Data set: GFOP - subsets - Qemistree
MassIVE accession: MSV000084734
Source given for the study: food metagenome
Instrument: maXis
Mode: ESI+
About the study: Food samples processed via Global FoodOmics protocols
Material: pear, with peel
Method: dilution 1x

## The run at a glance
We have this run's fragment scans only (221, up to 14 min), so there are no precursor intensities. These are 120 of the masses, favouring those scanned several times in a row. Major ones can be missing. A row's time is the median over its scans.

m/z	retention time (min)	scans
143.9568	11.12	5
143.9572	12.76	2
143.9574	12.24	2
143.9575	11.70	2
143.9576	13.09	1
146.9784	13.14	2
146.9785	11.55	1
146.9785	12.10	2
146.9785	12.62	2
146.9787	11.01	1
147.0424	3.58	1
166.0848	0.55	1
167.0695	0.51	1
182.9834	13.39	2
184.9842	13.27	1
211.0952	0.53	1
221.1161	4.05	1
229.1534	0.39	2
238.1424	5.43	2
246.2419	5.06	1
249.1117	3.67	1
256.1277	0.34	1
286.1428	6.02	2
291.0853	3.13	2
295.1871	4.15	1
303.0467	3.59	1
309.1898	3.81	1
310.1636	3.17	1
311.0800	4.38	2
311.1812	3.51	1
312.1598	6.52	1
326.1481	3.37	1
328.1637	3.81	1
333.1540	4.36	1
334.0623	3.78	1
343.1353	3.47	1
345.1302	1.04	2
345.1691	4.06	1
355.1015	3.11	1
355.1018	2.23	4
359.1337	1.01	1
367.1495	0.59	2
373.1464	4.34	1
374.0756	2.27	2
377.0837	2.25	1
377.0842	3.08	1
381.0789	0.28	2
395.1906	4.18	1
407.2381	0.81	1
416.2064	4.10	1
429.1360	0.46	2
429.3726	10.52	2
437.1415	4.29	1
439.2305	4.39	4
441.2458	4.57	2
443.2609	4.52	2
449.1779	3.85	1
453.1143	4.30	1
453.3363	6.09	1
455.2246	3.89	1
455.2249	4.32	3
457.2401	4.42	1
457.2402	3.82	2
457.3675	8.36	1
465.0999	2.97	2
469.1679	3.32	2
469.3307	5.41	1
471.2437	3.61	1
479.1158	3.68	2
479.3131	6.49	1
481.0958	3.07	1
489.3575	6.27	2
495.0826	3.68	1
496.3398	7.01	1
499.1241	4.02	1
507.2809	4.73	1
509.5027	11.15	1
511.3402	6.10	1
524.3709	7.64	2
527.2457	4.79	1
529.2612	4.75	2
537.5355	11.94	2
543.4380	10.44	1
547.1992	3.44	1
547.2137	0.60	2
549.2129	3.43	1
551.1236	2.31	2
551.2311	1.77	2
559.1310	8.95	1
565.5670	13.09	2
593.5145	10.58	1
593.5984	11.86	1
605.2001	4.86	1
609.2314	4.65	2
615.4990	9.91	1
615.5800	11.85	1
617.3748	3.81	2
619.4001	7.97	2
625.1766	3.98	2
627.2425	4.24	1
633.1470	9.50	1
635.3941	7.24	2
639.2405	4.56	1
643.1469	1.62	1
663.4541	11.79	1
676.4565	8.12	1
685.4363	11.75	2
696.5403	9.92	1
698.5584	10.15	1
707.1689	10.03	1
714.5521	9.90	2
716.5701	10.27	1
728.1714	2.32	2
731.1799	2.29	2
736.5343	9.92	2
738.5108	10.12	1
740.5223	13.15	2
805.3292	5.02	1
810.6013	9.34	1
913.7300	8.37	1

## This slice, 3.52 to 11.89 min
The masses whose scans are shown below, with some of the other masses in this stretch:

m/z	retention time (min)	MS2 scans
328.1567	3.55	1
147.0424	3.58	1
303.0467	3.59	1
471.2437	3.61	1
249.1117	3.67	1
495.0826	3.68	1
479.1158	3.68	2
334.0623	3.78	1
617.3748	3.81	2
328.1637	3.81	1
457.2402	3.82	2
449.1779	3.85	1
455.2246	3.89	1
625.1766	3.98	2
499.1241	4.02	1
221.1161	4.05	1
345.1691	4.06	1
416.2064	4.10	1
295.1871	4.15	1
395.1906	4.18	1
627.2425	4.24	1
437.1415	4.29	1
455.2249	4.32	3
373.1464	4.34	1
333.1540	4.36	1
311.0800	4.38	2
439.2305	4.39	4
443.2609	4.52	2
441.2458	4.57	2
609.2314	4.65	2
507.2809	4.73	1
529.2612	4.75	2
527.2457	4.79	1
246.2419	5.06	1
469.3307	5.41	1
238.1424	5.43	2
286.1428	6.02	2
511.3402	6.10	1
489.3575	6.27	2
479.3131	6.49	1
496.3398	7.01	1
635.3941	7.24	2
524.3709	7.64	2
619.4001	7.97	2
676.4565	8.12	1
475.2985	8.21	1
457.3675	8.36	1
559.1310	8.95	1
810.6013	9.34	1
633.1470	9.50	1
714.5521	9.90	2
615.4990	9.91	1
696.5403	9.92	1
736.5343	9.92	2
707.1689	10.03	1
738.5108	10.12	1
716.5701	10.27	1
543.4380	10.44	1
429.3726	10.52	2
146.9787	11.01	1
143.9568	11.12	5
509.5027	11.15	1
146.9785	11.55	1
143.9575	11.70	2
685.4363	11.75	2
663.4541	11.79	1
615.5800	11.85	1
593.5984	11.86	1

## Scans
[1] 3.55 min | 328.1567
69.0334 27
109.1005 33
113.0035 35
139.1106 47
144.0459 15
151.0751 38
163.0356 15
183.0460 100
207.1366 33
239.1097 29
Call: Ion formula probably C16H26NO4S+.
Peak formulas, by exact mass: 207.1366: C13H19O2+; 183.0460: C9H11O2S+; 151.0751: C9H11O2+; 144.0459: C6H10NOS+; 139.1106: C9H15O+; 113.0035: C5H5OS+; 109.1005: C8H13+; 69.0334: C4H5O+

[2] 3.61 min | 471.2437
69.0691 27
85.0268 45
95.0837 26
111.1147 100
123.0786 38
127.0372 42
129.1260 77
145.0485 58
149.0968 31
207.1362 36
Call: [M+H]+ of C20H38O12; a weak lead is CC(C)CCC(O)CCOC1OC(CO)C(O)C(O)C1OC1OC(CO)C(O)C(O)C1O or something close to it. Class: Fatty Acyls.
Peak formulas, by exact mass: 207.1362: C13H19O2+; 145.0485: C6H9O4+; 129.1260: C8H17O+; 127.0372: C6H7O3+; 123.0786: C8H11O+; 111.1147: C8H15+; 95.0837: C7H11+; 85.0268: C4H5O2+; 69.0691: C5H9+

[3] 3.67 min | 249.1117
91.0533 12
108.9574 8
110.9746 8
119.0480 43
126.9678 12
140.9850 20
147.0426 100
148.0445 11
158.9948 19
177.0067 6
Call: C14H17O4+; most likely C14H16O4 as [M+H]+. No structure assigned. Class: Cinnamic acids and derivatives.
Peak formulas, by exact mass: 147.0426: C9H7O2+; 119.0480: C8H7O+; 91.0533: C7H7+

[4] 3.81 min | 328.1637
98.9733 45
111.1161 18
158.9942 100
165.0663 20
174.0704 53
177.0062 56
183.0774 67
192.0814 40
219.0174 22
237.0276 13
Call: By mass alone: 111.1161 C8H15+. Formula: undetermined. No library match.

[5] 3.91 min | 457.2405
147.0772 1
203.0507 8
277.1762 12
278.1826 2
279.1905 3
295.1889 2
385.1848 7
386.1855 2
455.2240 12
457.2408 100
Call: Neutral losses: C6H12O6 to 277.1762. Candidate ion formulas, none certain: C21H38NaO9+ 0.25. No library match.

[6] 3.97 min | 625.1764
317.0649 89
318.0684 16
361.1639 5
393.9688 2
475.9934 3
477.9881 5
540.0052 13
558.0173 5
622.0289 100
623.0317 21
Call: Composition C28H33O16+; not identified further. Much of the strong signal is not assigned to this ion.

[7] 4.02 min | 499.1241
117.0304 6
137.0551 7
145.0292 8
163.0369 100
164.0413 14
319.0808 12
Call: Composition C25H23O11+; not identified further. A better scan would help confirm this.
Structure candidates, most likely first: 1,4-Dicaffeoylquinic acid, O=C(C=Cc1ccc(O)c(O)c1)OC1C(O)CC(OC(=O)C=Cc2ccc(O)c(O)c2)(C(=O)O)CC1O as [M+H-H2O]+: 10%; Isochlorogenic acid A, O=C(C=Cc1ccc(O)c(O)c1)OC1CC(O)(C(=O)O)CC(OC(=O)C=Cc2ccc(O)c(O)c2)C1O as [M+H-H2O]+: 8%; Cynarin, O=C(C=Cc1ccc(O)c(O)c1)OC1CC(OC(=O)C=Cc2ccc(O)c(O)c2)(C(=O)O)CC(O)C1O as [M+H-H2O]+: 6%; 3,4-di-O-caffeoylquinic acid, O=C(C=Cc1ccc(O)c(O)c1)OC1CC(O)(C(=O)O)CC(O)C1OC(=O)C=Cc1ccc(O)c(O)c1 as [M+H-H2O]+: 6%; 3,4-Dicaffeoyl-1,5-quinolactone, O=C(C=Cc1ccc(O)c(O)c1)OC1CC2(O)CC(OC2=O)C1OC(=O)C=Cc1ccc(O)c(O)c1 as [M+H]+: 5%; something else: 65%
Peak formulas, by exact mass: 163.0369: C9H7O3+

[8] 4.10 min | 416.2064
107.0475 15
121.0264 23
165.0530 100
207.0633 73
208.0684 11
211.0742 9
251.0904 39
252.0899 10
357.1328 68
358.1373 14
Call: Ion formula probably C23H30NO6+.
Peak formulas, by exact mass: 251.0904: C13H15O5+; 211.0742: C14H11O2+; 207.0633: C11H11O4+; 165.0530: C9H9O3+; 121.0264: C7H5O2+; 107.0475: C7H7O+

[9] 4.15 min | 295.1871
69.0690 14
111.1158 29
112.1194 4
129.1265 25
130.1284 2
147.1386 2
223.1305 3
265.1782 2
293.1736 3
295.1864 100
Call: By mass alone: 111.1158 C8H15+, 69.0690 C5H9+. Formula: undetermined. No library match.

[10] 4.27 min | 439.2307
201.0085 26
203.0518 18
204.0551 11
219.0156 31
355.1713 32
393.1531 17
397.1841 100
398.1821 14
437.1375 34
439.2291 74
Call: Composition C21H36NaO8+; not identified further. A better scan would help confirm this.

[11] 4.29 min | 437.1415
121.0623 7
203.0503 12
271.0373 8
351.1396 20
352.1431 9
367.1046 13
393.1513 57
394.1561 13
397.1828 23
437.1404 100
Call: Ion formula probably C21H25O10+. A better scan would help confirm this.

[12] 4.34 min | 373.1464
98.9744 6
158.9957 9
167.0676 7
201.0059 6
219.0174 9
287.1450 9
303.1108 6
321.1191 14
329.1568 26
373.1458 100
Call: C15H26NaO9+; most likely C15H26O9 as [M+Na]+. No structure assigned.

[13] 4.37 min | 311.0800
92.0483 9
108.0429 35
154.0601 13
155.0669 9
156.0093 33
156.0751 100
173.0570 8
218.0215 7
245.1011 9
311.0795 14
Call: Likely Sulfadimethoxine, COc1cc(NS(=O)(=O)c2ccc(N)cc2)nc(OC)n1 (C12H14N4O4S, [M+H]+). Class: Benzene and substituted derivatives.
Structure candidates for C12H14N4O4S [M+H]+, most likely first: Sulfadimethoxine, COc1cc(NS(=O)(=O)c2ccc(N)cc2)nc(OC)n1: 79%; sulphamoprine, COc1cc(OC)nc(NS(=O)(=O)c2ccc(N)cc2)n1: 9%; Sulfadoxine, COc1ncnc(NS(=O)(=O)c2ccc(N)cc2)c1OC: 5%; something else: 7%
Peak formulas, by exact mass: 311.0795: C12H15N4O4S+ precursor; 245.1011: C12H13N4O2+ (H2O2S lost); 218.0215: C6H8N3O4S+ (*S(=O)(=O)Nc1cc(OC)nc(OC)n1); 156.0751: C6H10N3O2+ (*Nc1cc(OC)nc(OC)n1); 156.0093: C6H6NO2S+ (*S(=O)(=O)c1ccc(N)cc1); 154.0601: C6H8N3O2+ (*Nc1cc(OC)nc(OC)n1); 108.0429: C6H6NO+; 92.0483: C6H6N+ (*c1ccc(N)cc1)

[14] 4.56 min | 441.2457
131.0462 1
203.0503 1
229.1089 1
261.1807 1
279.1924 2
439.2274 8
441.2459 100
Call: Neutral losses: C6H10O5 to 279.1924, C6H12O6 to 261.1807. Formula: undetermined. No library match.

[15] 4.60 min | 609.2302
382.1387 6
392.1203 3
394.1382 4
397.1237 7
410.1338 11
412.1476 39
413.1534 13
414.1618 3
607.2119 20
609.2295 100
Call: C31H38NaO11+; most likely C31H38O11 as [M+Na]+. No structure assigned. A better scan would help confirm this.
Structure candidates for C31H38O11 [M+Na]+, most likely first: COc1cc(C(O)C(CO)Oc2c(OC)cc(C3Oc4c(OC)cc(CCCO)cc4C3CO)cc2OC)ccc1O: 10%; COc1cc(CC2COC(c3cc(OC)c(OC(CO)C(O)c4ccc(O)c(OC)c4)c(OC)c3)C2CO)ccc1O: 6%; COc1ccc(C(O)C(CO)Oc2c(OC)cc(C3Oc4c(OC)cc(CCCO)cc4C3CO)cc2OC)cc1O: 3%; something else: 81%

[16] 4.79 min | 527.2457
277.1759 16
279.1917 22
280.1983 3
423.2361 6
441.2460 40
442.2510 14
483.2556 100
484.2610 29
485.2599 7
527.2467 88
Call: Candidate ion formulas, none certain: C24H40NaO11+ 0.18. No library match.

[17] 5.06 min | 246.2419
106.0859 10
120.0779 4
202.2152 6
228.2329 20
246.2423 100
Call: Composition C14H32NO2+; not identified further. A better scan would help confirm this.

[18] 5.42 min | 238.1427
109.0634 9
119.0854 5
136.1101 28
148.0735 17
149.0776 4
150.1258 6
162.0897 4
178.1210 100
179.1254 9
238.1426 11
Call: C13H20NO3+; most likely C13H19NO3 as [M+H]+. No structure assigned.
Peak formulas, by exact mass: 238.1426: C13H20NO3+ precursor; 178.1210: C11H16NO+ (C2H4O2 lost); 150.1258: C10H16N+ (C3H4O3 lost); 148.0735: C9H10NO+ (C4H10O2 lost); 136.1101: C9H14N+; 119.0854: C9H11+; 109.0634: C7H9O+

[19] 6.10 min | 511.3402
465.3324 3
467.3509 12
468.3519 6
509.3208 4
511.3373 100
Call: Ion formula probably C30H48NaO5+.

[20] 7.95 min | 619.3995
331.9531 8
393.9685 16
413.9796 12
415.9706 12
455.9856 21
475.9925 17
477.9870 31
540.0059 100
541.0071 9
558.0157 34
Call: Composition C39H55O6+; not identified further. A better scan would help confirm this. Much of the strong signal is not assigned to this ion.

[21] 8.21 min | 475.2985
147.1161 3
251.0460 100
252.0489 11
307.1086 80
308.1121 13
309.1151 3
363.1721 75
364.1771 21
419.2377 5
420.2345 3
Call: C28H44O4P+; most likely C28H43O4P as [M+H]+. No structure assigned.

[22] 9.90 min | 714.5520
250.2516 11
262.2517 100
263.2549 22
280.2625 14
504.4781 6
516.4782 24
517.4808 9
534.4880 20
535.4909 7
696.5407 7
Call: A weak lead: HexCer 34:2;O3, C40H75NO9, [M+H]+.
Peak formulas, by exact mass: 280.2625: C18H34NO+; 262.2517: C18H32N+; 250.2516: C17H32N+

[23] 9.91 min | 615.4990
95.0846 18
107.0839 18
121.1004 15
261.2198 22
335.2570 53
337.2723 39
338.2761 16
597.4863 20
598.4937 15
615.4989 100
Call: Neutral losses: H2O to 597.4863. Candidate ion formulas, none certain: C39H67O5+ 0.89. If right, neutral C39H66O5, [M+H]+. Under C39H67O5+: assigned product ions: 597.4863 C39H65O4+, 337.2723 C21H37O3+, 335.2570 C21H35O3+, 261.2198 C18H29O+, 121.1004 C9H13+, 107.0839 C8H11+, 95.0846 C7H11+. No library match.

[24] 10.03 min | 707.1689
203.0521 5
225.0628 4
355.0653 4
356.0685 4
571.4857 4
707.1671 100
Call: Reads as siloxane background ion. A better scan would help confirm this.

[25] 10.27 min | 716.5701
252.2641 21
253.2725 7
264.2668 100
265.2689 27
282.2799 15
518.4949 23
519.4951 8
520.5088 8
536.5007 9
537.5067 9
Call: Likely the lipid HexCer 34:1;O3 (C40H77NO9, [M+H]+).
Peak formulas, by exact mass: 536.5007: C34H66NO3+; 264.2668: C18H34N+; 252.2641: C17H34N+

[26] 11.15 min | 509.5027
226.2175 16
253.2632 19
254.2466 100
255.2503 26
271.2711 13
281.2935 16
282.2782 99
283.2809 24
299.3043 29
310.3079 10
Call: [M+H]+ of C32H64N2O2; a weak lead is N-[2-(tetradecanoylamino)ethyl]hexadecanamide, CCCCCCCCCCCCCCCC(=O)NCCNC(=O)CCCCCCCCCCCCC or something close to it. Class: Fatty Acyls.
Peak formulas, by exact mass: 310.3079: C20H40NO+; 299.3043: C18H39N2O+; 282.2782: C18H36NO+; 281.2935: C18H37N2+; 271.2711: C16H35N2O+; 254.2466: C16H32NO+; 253.2632: C16H33N2+

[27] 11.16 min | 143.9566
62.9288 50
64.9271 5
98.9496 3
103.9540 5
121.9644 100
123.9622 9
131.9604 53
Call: Reads as inorganic or metal-containing ion.

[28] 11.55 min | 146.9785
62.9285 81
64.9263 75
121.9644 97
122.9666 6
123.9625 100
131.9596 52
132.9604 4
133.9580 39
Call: Reads as inorganic or metal-containing ion.

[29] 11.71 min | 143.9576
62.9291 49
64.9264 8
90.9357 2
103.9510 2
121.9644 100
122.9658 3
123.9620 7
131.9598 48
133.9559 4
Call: Reads as inorganic or metal-containing ion.

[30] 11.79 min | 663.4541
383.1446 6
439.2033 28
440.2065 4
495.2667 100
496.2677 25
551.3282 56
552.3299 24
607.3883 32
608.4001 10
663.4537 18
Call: Likely Tris(2,4-di-tert-butylphenyl)phosphate, CC(C)(C)c1ccc(OP(=O)(Oc2ccc(C(C)(C)C)cc2C(C)(C)C)Oc2ccc(C(C)(C)C)cc2C(C)(C)C)c(C(C)(C)C)c1 (C42H63O4P, [M+H]+).

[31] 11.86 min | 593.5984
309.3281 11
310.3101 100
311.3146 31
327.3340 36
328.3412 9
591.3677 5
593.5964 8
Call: Ion formula probably C38H77N2O2+. This spectrum alone may not be enough to confirm it.

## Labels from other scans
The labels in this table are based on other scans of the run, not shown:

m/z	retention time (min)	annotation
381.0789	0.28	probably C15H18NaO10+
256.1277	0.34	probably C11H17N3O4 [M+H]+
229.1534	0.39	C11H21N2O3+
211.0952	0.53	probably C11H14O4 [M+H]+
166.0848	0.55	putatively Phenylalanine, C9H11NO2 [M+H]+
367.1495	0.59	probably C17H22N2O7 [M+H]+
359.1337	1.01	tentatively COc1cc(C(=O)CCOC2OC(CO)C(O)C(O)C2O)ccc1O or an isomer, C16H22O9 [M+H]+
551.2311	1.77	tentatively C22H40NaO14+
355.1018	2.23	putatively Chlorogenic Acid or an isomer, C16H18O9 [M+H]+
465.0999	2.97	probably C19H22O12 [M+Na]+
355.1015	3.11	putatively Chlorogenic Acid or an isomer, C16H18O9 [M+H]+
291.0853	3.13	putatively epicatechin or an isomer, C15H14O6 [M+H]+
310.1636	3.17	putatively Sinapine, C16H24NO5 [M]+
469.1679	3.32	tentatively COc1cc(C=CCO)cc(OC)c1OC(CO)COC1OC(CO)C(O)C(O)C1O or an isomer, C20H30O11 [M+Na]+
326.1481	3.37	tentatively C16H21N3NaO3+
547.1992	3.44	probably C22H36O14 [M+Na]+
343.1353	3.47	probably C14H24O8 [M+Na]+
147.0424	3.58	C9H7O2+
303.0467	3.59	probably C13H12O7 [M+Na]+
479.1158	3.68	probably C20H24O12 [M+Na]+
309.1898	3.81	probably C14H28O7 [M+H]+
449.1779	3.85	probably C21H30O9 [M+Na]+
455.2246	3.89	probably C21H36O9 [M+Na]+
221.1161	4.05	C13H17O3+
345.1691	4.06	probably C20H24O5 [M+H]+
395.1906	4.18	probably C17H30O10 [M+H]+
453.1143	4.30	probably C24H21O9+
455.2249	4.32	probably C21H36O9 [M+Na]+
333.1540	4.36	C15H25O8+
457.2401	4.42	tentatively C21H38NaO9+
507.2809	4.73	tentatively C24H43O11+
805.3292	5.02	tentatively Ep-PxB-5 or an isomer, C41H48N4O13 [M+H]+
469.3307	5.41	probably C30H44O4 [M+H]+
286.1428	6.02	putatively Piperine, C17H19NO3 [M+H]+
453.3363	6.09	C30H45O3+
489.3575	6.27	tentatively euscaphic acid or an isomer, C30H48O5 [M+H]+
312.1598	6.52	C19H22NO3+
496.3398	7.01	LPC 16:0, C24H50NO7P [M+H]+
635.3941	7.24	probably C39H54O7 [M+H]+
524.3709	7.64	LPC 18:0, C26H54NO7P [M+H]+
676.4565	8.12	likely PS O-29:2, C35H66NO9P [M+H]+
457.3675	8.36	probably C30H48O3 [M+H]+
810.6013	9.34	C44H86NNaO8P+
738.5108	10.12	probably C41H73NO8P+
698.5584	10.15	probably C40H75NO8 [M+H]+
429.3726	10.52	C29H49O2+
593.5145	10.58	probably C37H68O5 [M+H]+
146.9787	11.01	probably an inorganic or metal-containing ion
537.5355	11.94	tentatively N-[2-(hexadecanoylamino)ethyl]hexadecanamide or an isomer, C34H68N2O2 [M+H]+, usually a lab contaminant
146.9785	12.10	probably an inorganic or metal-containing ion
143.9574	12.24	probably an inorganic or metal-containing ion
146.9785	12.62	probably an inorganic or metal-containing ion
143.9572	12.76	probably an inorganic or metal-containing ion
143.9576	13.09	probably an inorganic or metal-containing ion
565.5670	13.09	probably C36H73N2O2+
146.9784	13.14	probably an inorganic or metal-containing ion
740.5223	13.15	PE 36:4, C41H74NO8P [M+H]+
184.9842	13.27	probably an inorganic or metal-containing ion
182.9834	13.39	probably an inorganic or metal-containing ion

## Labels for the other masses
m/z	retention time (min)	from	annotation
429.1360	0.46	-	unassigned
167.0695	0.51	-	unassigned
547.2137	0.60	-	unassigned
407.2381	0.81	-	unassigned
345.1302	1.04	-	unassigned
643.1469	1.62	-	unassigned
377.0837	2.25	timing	probably [M+Na]+ of the molecule that gives 355.1018 (putatively Chlorogenic Acid or an isomer)
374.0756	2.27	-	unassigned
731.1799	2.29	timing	probably [2M+Na]+ of the molecule that gives 355.1018 (putatively Chlorogenic Acid or an isomer)
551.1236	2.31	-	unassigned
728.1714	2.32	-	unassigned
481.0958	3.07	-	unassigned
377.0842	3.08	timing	probably [M+Na]+ of the molecule that gives 355.1015 (putatively Chlorogenic Acid or an isomer)
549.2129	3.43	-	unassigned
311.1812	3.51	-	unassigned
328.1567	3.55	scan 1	tentatively C16H26NO4S+
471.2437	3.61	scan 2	tentatively CC(C)CCC(O)CCOC1OC(CO)C(O)C(O)C1OC1OC(CO)C(O)C(O)C1O or an isomer, C20H38O12 [M+H]+
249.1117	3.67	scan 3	probably C14H16O4 [M+H]+
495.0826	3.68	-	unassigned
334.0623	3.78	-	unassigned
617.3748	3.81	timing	probably [2M+H]+ of the molecule that gives 309.1898 (C14H28O7)
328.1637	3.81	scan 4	unassigned
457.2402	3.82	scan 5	unassigned
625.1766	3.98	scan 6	probably C28H33O16+ (the spectrum may be mixed)
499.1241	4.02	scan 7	probably C25H23O11+
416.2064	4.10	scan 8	tentatively C23H30NO6+
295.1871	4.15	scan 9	unassigned
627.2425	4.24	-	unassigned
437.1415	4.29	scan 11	tentatively C21H25O10+
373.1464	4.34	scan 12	probably C15H26O9 [M+Na]+
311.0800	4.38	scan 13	likely Sulfadimethoxine, C12H14N4O4S [M+H]+, often an added standard
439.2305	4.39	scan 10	probably C21H36NaO8+
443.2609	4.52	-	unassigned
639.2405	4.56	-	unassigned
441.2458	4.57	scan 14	unassigned
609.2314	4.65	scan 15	probably C31H38O11 [M+Na]+
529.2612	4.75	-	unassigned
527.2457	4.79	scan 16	unassigned
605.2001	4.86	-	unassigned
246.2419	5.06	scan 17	probably C14H32NO2+
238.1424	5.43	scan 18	probably C13H19NO3 [M+H]+
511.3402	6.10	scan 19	tentatively C30H48NaO5+
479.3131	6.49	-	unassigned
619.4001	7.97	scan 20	probably C39H55O6+ (the spectrum may be mixed)
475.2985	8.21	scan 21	probably C28H43O4P [M+H]+
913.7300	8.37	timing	probably [2M+H]+ of the molecule that gives 457.3675 (C30H48O3)
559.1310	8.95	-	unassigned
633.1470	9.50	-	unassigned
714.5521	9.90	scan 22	tentatively HexCer 34:2;O3, C40H75NO9 [M+H]+
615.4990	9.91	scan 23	unassigned
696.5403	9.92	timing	probably [M+H-H2O]+ of the molecule that gives 714.5521 (tentatively HexCer 34:2;O3)
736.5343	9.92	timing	probably [M+Na]+ of the molecule that gives 714.5521 (tentatively HexCer 34:2;O3)
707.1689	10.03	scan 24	probably a siloxane background ion
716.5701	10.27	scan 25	likely HexCer 34:1;O3, C40H77NO9 [M+H]+
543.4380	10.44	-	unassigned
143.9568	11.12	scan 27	probably an inorganic or metal-containing ion
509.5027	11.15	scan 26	tentatively N-[2-(tetradecanoylamino)ethyl]hexadecanamide or an isomer, C32H64N2O2 [M+H]+, usually a lab contaminant
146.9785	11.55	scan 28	probably an inorganic or metal-containing ion
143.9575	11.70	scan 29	probably an inorganic or metal-containing ion
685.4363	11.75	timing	probably [M+Na]+ of the molecule that gives 663.4541 (likely Tris(2,4-di-tert-butylphenyl)phosphate), usually a lab contaminant
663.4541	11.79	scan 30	likely Tris(2,4-di-tert-butylphenyl)phosphate, C42H63O4P [M+H]+, usually a lab contaminant
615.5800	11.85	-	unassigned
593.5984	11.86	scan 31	tentatively C38H77N2O2+

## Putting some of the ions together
- At 2.23 min, 3 masses probably come from one molecule, putatively Chlorogenic Acid or an isomer (C16H18O9): 355.1018 [M+H]+, 377.0837 [M+Na]+ and 731.1799 [2M+Na]+.
- At 3.11 min, 2 masses probably come from one molecule, putatively Chlorogenic Acid or an isomer (C16H18O9): 355.1015 [M+H]+ and 377.0842 [M+Na]+.
- At 3.81 min, 2 masses probably come from one molecule, C14H28O7: 309.1898 [M+H]+ and 617.3748 [2M+H]+.
- At 8.36 min, 2 masses probably come from one molecule, C30H48O3: 457.3675 [M+H]+ and 913.7300 [2M+H]+.
- At 9.90 min, 3 masses probably come from one molecule, tentatively HexCer 34:2;O3 (C40H75NO9): 714.5521 [M+H]+, 736.5343 [M+Na]+ and 696.5403 [M+H-H2O]+.
- At 11.79 min, 2 masses probably come from one molecule, likely Tris(2,4-di-tert-butylphenyl)phosphate (C42H63O4P), usually a lab contaminant: 663.4541 [M+H]+ and 685.4363 [M+Na]+.